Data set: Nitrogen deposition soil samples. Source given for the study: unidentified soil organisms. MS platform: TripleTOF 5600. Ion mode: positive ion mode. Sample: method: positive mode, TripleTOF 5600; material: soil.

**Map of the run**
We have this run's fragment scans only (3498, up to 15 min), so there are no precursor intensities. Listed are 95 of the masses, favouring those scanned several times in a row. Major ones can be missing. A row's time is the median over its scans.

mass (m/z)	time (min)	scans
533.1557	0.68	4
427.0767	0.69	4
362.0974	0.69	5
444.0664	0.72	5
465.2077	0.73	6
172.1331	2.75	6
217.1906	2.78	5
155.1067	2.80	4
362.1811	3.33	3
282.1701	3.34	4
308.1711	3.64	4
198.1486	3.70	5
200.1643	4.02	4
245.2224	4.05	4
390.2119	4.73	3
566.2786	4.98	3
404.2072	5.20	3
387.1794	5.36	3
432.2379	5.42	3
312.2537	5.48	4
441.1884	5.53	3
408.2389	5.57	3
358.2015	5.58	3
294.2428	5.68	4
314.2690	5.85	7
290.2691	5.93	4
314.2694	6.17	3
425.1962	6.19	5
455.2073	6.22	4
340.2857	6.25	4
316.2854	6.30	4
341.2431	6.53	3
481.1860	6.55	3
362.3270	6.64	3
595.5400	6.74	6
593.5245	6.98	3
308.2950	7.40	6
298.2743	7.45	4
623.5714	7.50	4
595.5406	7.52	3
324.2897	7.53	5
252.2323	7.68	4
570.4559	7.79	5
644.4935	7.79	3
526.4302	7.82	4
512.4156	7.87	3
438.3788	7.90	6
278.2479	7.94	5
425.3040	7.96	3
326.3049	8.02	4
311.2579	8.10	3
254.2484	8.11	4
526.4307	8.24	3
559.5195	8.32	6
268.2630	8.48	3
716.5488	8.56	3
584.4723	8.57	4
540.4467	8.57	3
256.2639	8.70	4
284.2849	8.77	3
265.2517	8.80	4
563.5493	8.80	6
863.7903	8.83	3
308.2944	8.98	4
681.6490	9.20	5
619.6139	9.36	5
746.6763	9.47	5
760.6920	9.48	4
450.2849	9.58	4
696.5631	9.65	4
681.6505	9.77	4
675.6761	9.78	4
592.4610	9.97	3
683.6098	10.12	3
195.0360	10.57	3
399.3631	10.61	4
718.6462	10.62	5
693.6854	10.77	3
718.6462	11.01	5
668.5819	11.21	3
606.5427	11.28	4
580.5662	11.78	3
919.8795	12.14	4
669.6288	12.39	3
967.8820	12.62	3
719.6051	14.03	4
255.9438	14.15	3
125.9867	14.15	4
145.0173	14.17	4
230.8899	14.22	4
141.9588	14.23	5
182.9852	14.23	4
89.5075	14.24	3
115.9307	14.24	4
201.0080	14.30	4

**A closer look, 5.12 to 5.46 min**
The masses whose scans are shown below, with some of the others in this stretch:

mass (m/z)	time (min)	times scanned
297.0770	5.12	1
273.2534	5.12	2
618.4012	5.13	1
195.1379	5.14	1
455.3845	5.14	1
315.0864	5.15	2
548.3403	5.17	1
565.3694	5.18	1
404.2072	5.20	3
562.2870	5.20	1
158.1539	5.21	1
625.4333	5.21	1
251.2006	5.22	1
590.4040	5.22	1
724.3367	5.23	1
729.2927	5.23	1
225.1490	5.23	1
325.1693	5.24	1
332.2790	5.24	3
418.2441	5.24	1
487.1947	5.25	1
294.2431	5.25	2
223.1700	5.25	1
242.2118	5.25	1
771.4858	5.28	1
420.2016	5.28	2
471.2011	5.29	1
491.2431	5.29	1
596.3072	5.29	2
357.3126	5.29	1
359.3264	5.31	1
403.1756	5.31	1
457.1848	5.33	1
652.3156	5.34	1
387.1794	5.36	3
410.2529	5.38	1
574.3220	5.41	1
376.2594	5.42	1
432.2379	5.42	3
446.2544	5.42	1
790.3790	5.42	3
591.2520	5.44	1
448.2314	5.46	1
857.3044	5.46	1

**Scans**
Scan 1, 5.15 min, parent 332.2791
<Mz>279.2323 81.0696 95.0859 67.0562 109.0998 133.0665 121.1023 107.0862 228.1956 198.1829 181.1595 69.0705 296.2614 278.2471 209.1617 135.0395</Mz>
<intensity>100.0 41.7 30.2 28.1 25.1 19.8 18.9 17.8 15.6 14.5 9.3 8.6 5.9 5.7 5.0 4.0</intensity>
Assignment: C18H38NO4+; most likely C18H37NO4 as [M+H]+. No structure assigned. Confidence 0.79. Likely class: Fatty Acyls.
Assigned peaks: m/z 296.2614 C18H34NO2+ loss of 2 H2O; m/z 279.2323 C18H31O2+ loss of 2 H2O + NH3; m/z 278.2471 C18H32NO+ loss of 3 H2O; m/z 228.1956 C13H26NO2+; m/z 181.1595 C12H21O+; m/z 133.0665 C9H9O+; m/z 121.1023 C9H13+; m/z 109.0998 C8H13+; m/z 107.0862 C8H11+; m/z 95.0859 C7H11+; m/z 81.0696 C6H9+; m/z 69.0705 C5H9+

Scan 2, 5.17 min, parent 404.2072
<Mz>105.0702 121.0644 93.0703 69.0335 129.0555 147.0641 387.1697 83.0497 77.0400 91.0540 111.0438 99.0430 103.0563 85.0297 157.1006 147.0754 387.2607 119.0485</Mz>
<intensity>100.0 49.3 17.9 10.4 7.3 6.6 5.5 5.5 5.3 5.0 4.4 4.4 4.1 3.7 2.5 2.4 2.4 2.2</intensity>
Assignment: C22H30NO6+; most likely C22H26O6 as [M+NH4]+. No structure assigned. Confidence 0.96.
Chance of each structure for C22H26O6 [M+NH4]+: Cc1ccc(C2OC3COC(c4ccc(C)cc4)OC3C(C(O)CO)O2)cc1 0.47; Cc1ccc(C2OCC(C(O)C(O)C3COC(c4ccc(C)cc4)O3)O2)cc1 0.09; Cc1ccccc1C1OC2COC(c3ccccc3C)OC2C(C(O)CO)O1 0.04; Cc1ccc(C2OCC(C3OC(c4ccc(C)cc4)OC3C(O)CO)O2)cc1 0.03; not listed 0.37
Assigned peaks: m/z 147.0641 C6H11O4+; m/z 129.0555 C6H9O3+; m/z 121.0644 C8H9O+; m/z 111.0438 C6H7O2+; m/z 105.0702 C8H9+; m/z 99.0430 C5H7O2+; m/z 93.0703 C7H9+; m/z 91.0540 C7H7+; m/z 83.0497 C5H7O+; m/z 77.0400 C6H5+; m/z 69.0335 C4H5O+

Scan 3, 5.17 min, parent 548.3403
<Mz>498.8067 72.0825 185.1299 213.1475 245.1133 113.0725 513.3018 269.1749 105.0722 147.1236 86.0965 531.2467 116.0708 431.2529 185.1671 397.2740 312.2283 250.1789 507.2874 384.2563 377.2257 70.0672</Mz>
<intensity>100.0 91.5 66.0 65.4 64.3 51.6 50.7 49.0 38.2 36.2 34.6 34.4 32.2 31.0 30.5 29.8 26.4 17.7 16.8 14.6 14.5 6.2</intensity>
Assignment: Neutral losses: H2O + NH3 to 513.3018. By mass alone: 147.1236 C5H15N4O+, 116.0708 C5H10NO2+, 113.0725 C5H9N2O+, 86.0965 C5H12N+. Often a marker: 86.0965 (leucine or isoleucine immonium); isomers are possible.

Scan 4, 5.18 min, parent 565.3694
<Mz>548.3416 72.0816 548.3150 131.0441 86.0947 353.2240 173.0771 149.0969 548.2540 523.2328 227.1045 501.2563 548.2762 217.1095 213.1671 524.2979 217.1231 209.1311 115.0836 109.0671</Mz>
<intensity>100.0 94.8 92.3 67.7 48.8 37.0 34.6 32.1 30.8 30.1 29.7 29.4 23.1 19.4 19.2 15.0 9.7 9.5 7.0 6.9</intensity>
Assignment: Neutral losses: NH3 to 548.3416. By mass alone: 72.0816 C4H10N+.

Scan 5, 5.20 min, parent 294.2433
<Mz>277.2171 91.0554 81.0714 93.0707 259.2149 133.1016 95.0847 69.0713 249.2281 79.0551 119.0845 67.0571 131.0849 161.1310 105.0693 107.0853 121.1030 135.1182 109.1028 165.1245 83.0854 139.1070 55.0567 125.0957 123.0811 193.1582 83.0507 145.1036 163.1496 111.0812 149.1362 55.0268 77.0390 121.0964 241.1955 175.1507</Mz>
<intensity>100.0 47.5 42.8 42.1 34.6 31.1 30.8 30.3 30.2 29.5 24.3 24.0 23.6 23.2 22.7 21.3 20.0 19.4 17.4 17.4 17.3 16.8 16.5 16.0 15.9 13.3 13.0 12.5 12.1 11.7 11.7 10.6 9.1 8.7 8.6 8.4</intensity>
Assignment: Ion formula probably C18H32NO2+. Confidence 0.83.
Assigned peaks: m/z 277.2171 C18H29O2+ loss of NH3; m/z 241.1955 C18H25+ loss of 2 H2O + NH3; m/z 193.1582 C13H21O+; m/z 163.1496 C12H19+; m/z 135.1182 C10H15+; m/z 133.1016 C10H13+; m/z 131.0849 C10H11+; m/z 125.0957 C8H13O+; m/z 123.0811 C8H11O+; m/z 119.0845 C9H11+; m/z 111.0812 C7H11O+; m/z 109.1028 C8H13+; m/z 107.0853 C8H11+; m/z 105.0693 C8H9+; m/z 95.0847 C7H11+; m/z 93.0707 C7H9+; m/z 91.0554 C7H7+; m/z 83.0854 C6H11+; m/z 83.0507 C5H7O+; m/z 81.0714 C6H9+; m/z 79.0551 C6H7+; m/z 77.0390 C6H5+; m/z 69.0713 C5H9+

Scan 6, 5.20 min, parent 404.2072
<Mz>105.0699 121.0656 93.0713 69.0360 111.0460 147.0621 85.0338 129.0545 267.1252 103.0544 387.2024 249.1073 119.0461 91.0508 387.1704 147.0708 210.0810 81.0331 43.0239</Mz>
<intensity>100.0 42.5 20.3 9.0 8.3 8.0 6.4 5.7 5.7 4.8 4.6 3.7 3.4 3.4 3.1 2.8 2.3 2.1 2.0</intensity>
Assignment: The ion is C22H30NO6+. Confidence 1.00.
Assigned peaks: m/z 129.0545 C6H9O3+; m/z 121.0656 C8H9O+; m/z 105.0699 C8H9+; m/z 103.0544 C8H7+; m/z 93.0713 C7H9+

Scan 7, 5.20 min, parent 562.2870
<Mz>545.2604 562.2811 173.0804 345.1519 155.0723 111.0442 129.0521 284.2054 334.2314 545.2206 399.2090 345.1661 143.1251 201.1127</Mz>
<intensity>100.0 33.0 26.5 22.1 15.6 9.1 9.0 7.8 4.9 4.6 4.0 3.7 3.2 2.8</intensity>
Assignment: Ion formula probably C26H44NO12+. Confidence 0.69.
Assigned peaks: m/z 562.2811 C26H44NO12+ (precursor); m/z 545.2604 C26H41O12+ loss of NH3; m/z 345.1519 C16H25O8+; m/z 173.0804 C8H13O4+; m/z 111.0442 C6H7O2+

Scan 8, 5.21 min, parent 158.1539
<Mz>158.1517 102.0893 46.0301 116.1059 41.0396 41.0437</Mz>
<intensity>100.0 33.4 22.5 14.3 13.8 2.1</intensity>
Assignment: Neutral losses: C3H6 to 116.1059. By mass alone: 41.0396 C3H5+.

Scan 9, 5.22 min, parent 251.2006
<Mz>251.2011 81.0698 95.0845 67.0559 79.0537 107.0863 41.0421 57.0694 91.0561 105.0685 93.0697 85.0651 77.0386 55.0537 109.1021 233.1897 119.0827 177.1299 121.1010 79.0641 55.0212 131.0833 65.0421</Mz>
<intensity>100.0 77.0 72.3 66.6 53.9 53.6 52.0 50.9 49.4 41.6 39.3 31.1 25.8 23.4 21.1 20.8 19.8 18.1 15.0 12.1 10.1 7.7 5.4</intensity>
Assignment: C16H27O2+; most likely C16H26O2 as [M+H]+. No structure assigned. Confidence 0.82.
Assigned peaks: m/z 251.2011 C16H27O2+ (precursor); m/z 233.1897 C16H25O+ loss of H2O; m/z 121.1010 C9H13+; m/z 109.1021 C8H13+; m/z 107.0863 C8H11+; m/z 105.0685 C8H9+; m/z 95.0845 C7H11+; m/z 93.0697 C7H9+; m/z 85.0651 C5H9O+; m/z 81.0698 C6H9+; m/z 79.0537 C6H7+; m/z 77.0386 C6H5+; m/z 67.0559 C5H7+; m/z 57.0694 C4H9+; m/z 55.0537 C4H7+

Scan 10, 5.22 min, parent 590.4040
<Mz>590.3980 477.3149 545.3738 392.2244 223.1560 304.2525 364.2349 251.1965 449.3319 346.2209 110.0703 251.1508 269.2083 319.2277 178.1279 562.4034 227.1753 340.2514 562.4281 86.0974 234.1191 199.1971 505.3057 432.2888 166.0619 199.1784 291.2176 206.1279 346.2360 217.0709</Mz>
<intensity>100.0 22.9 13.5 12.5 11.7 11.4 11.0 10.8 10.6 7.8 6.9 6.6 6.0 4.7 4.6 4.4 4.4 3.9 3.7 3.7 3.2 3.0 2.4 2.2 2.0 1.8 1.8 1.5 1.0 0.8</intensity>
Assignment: C30H52N7O5+; most likely C30H51N7O5 as [M+H]+. No structure assigned. Confidence 0.71.
Assigned peaks: m/z 590.3980 C30H52N7O5+ (precursor); m/z 562.4034 C29H52N7O4+ loss of CO; m/z 477.3149 C24H41N6O4+; m/z 364.2349 C18H30N5O3+; m/z 304.2525 C17H30N5+; m/z 269.2083 C12H25N6O+; m/z 251.1508 C12H19N4O2+; m/z 234.1191 C7H16N5O4+; m/z 227.1753 C12H23N2O2+; m/z 206.1279 C11H16N3O+; m/z 166.0619 C7H8N3O2+; m/z 110.0703 C5H8N3+; m/z 86.0974 C5H12N+

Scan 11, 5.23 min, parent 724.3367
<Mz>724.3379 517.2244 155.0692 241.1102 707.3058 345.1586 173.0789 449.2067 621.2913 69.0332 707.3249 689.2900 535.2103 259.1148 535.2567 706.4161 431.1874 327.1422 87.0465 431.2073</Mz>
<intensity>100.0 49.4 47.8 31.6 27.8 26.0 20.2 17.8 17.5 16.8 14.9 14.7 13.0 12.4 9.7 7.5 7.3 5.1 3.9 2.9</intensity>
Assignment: Ion formula probably C32H54NO17+. This scan alone may not settle the call. Confidence 0.86.
Assigned peaks: m/z 724.3379 C32H54NO17+ (precursor); m/z 707.3058 C32H51O17+ loss of NH3; m/z 621.2913 C25H49O17+; m/z 535.2567 C21H43O15+; m/z 517.2244 C24H37O12+; m/z 449.2067 C20H33O11+; m/z 431.1874 C20H31O10+; m/z 327.1422 C16H23O7+; m/z 155.0692 C8H11O3+; m/z 69.0332 C4H5O+

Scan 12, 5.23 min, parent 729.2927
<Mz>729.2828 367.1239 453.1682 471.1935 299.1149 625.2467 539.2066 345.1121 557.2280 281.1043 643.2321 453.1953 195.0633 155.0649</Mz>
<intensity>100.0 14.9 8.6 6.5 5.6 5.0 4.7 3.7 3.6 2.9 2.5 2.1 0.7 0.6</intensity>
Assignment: Formula candidates: C29H49N2O19+, score 0.09.

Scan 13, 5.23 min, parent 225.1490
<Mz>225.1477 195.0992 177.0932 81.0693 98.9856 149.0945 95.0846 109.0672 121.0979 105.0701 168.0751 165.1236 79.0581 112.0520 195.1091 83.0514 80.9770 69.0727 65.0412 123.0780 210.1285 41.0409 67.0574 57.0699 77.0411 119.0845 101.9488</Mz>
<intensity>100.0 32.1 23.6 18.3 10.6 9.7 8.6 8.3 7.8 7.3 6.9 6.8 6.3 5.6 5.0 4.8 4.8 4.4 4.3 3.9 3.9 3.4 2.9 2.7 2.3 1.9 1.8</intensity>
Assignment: Ion formula probably C13H21O3+. This scan alone may not settle the call.

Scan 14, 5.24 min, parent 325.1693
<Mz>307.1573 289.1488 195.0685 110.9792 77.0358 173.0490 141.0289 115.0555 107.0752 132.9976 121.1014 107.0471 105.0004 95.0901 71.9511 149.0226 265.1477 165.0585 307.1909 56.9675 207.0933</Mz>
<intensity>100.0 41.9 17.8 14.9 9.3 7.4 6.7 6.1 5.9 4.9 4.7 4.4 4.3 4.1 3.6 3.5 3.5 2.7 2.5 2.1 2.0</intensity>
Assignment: Formula candidates: C15H25N4O2S+, score 0.11. Neutral losses: H2O to 307.1573, 2 H2O to 289.1488.

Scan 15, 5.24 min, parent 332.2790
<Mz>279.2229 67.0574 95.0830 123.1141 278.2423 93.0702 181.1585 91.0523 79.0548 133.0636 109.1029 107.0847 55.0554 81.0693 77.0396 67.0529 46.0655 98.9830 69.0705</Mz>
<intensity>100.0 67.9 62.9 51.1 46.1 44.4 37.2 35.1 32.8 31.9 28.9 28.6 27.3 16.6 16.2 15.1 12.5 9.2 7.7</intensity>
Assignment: Ion formula probably C18H38NO4+. This scan alone may not settle the call.

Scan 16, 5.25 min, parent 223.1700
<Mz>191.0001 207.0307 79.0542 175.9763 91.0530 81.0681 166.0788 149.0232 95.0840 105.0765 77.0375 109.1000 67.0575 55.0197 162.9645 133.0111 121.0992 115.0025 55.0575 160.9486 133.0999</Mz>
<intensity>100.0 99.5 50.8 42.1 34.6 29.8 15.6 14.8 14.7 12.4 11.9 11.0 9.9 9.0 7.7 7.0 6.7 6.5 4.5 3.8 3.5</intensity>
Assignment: Ion formula probably C14H23O2+. This scan alone may not settle the call. Some main peaks are unassigned, so the spectrum may be mixed.

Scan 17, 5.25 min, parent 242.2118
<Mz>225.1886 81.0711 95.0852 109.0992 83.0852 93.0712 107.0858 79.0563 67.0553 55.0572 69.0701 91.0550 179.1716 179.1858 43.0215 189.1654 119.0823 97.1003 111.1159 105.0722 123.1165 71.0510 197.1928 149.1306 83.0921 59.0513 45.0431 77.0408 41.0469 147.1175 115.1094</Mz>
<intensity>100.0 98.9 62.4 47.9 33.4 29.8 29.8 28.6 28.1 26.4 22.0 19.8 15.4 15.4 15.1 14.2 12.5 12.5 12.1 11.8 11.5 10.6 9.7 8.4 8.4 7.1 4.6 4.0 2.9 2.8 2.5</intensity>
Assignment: The ion is C14H28NO2+. Confidence 0.97.
Assigned peaks: m/z 189.1654 C14H21+ loss of 2 H2O + NH3; m/z 123.1165 C9H15+; m/z 111.1159 C8H15+; m/z 107.0858 C8H11+; m/z 97.1003 C7H13+; m/z 95.0852 C7H11+; m/z 93.0712 C7H9+; m/z 91.0550 C7H7+; m/z 83.0852 C6H11+; m/z 81.0711 C6H9+; m/z 69.0701 C5H9+; m/z 67.0553 C5H7+

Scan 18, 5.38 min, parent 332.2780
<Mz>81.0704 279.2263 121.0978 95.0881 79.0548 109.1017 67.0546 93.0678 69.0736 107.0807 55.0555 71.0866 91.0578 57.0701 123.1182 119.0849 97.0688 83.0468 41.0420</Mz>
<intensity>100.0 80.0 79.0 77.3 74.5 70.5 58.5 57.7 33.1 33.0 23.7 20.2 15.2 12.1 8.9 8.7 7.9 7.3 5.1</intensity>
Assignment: Ion formula probably C18H38NO4+. This scan alone may not settle the call.

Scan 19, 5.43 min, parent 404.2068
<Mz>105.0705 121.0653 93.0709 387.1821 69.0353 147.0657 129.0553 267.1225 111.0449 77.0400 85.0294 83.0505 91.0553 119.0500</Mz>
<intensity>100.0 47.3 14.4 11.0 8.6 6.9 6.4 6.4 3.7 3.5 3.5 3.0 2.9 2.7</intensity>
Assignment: The ion is C22H30NO6+. Confidence 1.00.
Assigned peaks: m/z 387.1821 C22H27O6+ loss of NH3; m/z 267.1225 C14H19O5+; m/z 147.0657 C6H11O4+; m/z 129.0553 C6H9O3+; m/z 121.0653 C8H9O+; m/z 105.0705 C8H9+; m/z 93.0709 C7H9+

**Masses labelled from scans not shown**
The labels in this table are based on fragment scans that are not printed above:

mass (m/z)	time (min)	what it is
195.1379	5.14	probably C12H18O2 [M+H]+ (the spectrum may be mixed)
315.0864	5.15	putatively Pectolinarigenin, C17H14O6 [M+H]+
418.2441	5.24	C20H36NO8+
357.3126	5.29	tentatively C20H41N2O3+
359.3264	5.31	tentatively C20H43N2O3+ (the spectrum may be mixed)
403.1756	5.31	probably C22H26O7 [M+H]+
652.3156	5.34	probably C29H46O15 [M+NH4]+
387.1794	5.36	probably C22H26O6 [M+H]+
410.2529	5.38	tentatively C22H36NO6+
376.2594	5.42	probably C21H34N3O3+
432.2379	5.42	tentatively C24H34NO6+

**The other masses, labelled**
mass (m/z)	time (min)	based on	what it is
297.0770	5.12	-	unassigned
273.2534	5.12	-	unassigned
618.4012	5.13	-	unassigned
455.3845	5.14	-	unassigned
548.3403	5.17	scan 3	unassigned
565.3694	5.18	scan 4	unassigned
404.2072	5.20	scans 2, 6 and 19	probably C22H26O6 [M+NH4]+
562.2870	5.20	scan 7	tentatively C26H44NO12+
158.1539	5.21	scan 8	unassigned
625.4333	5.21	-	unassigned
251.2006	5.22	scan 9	probably C16H26O2 [M+H]+
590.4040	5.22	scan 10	probably C30H51N7O5 [M+H]+
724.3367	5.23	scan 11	tentatively C32H54NO17+
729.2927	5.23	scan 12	unassigned
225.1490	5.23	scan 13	tentatively C13H21O3+
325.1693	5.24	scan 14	unassigned
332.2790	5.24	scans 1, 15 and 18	probably C18H37NO4 [M+H]+
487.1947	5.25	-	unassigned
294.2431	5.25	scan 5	tentatively C18H32NO2+
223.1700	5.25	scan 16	tentatively C14H23O2+ (the spectrum may be mixed)
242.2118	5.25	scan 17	C14H28NO2+
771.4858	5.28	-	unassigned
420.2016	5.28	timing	probably [M+NH4]+ of the molecule that gives 403.1756 (C22H26O7)
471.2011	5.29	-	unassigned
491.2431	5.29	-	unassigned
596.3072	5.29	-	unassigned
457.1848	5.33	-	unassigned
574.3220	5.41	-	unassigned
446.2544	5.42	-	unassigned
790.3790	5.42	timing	probably [2M+NH4]+ of the molecule that gives 387.1794 (C22H26O6)
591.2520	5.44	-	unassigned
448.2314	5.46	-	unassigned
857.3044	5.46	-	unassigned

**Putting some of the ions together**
- At 5.31 min, 2 masses probably come from one molecule, C22H26O7: 403.1756 [M+H]+ and 420.2016 [M+NH4]+.
- At 5.36 min, 2 masses probably come from one molecule, C22H26O6: 387.1794 [M+H]+ and 790.3790 [2M+NH4]+.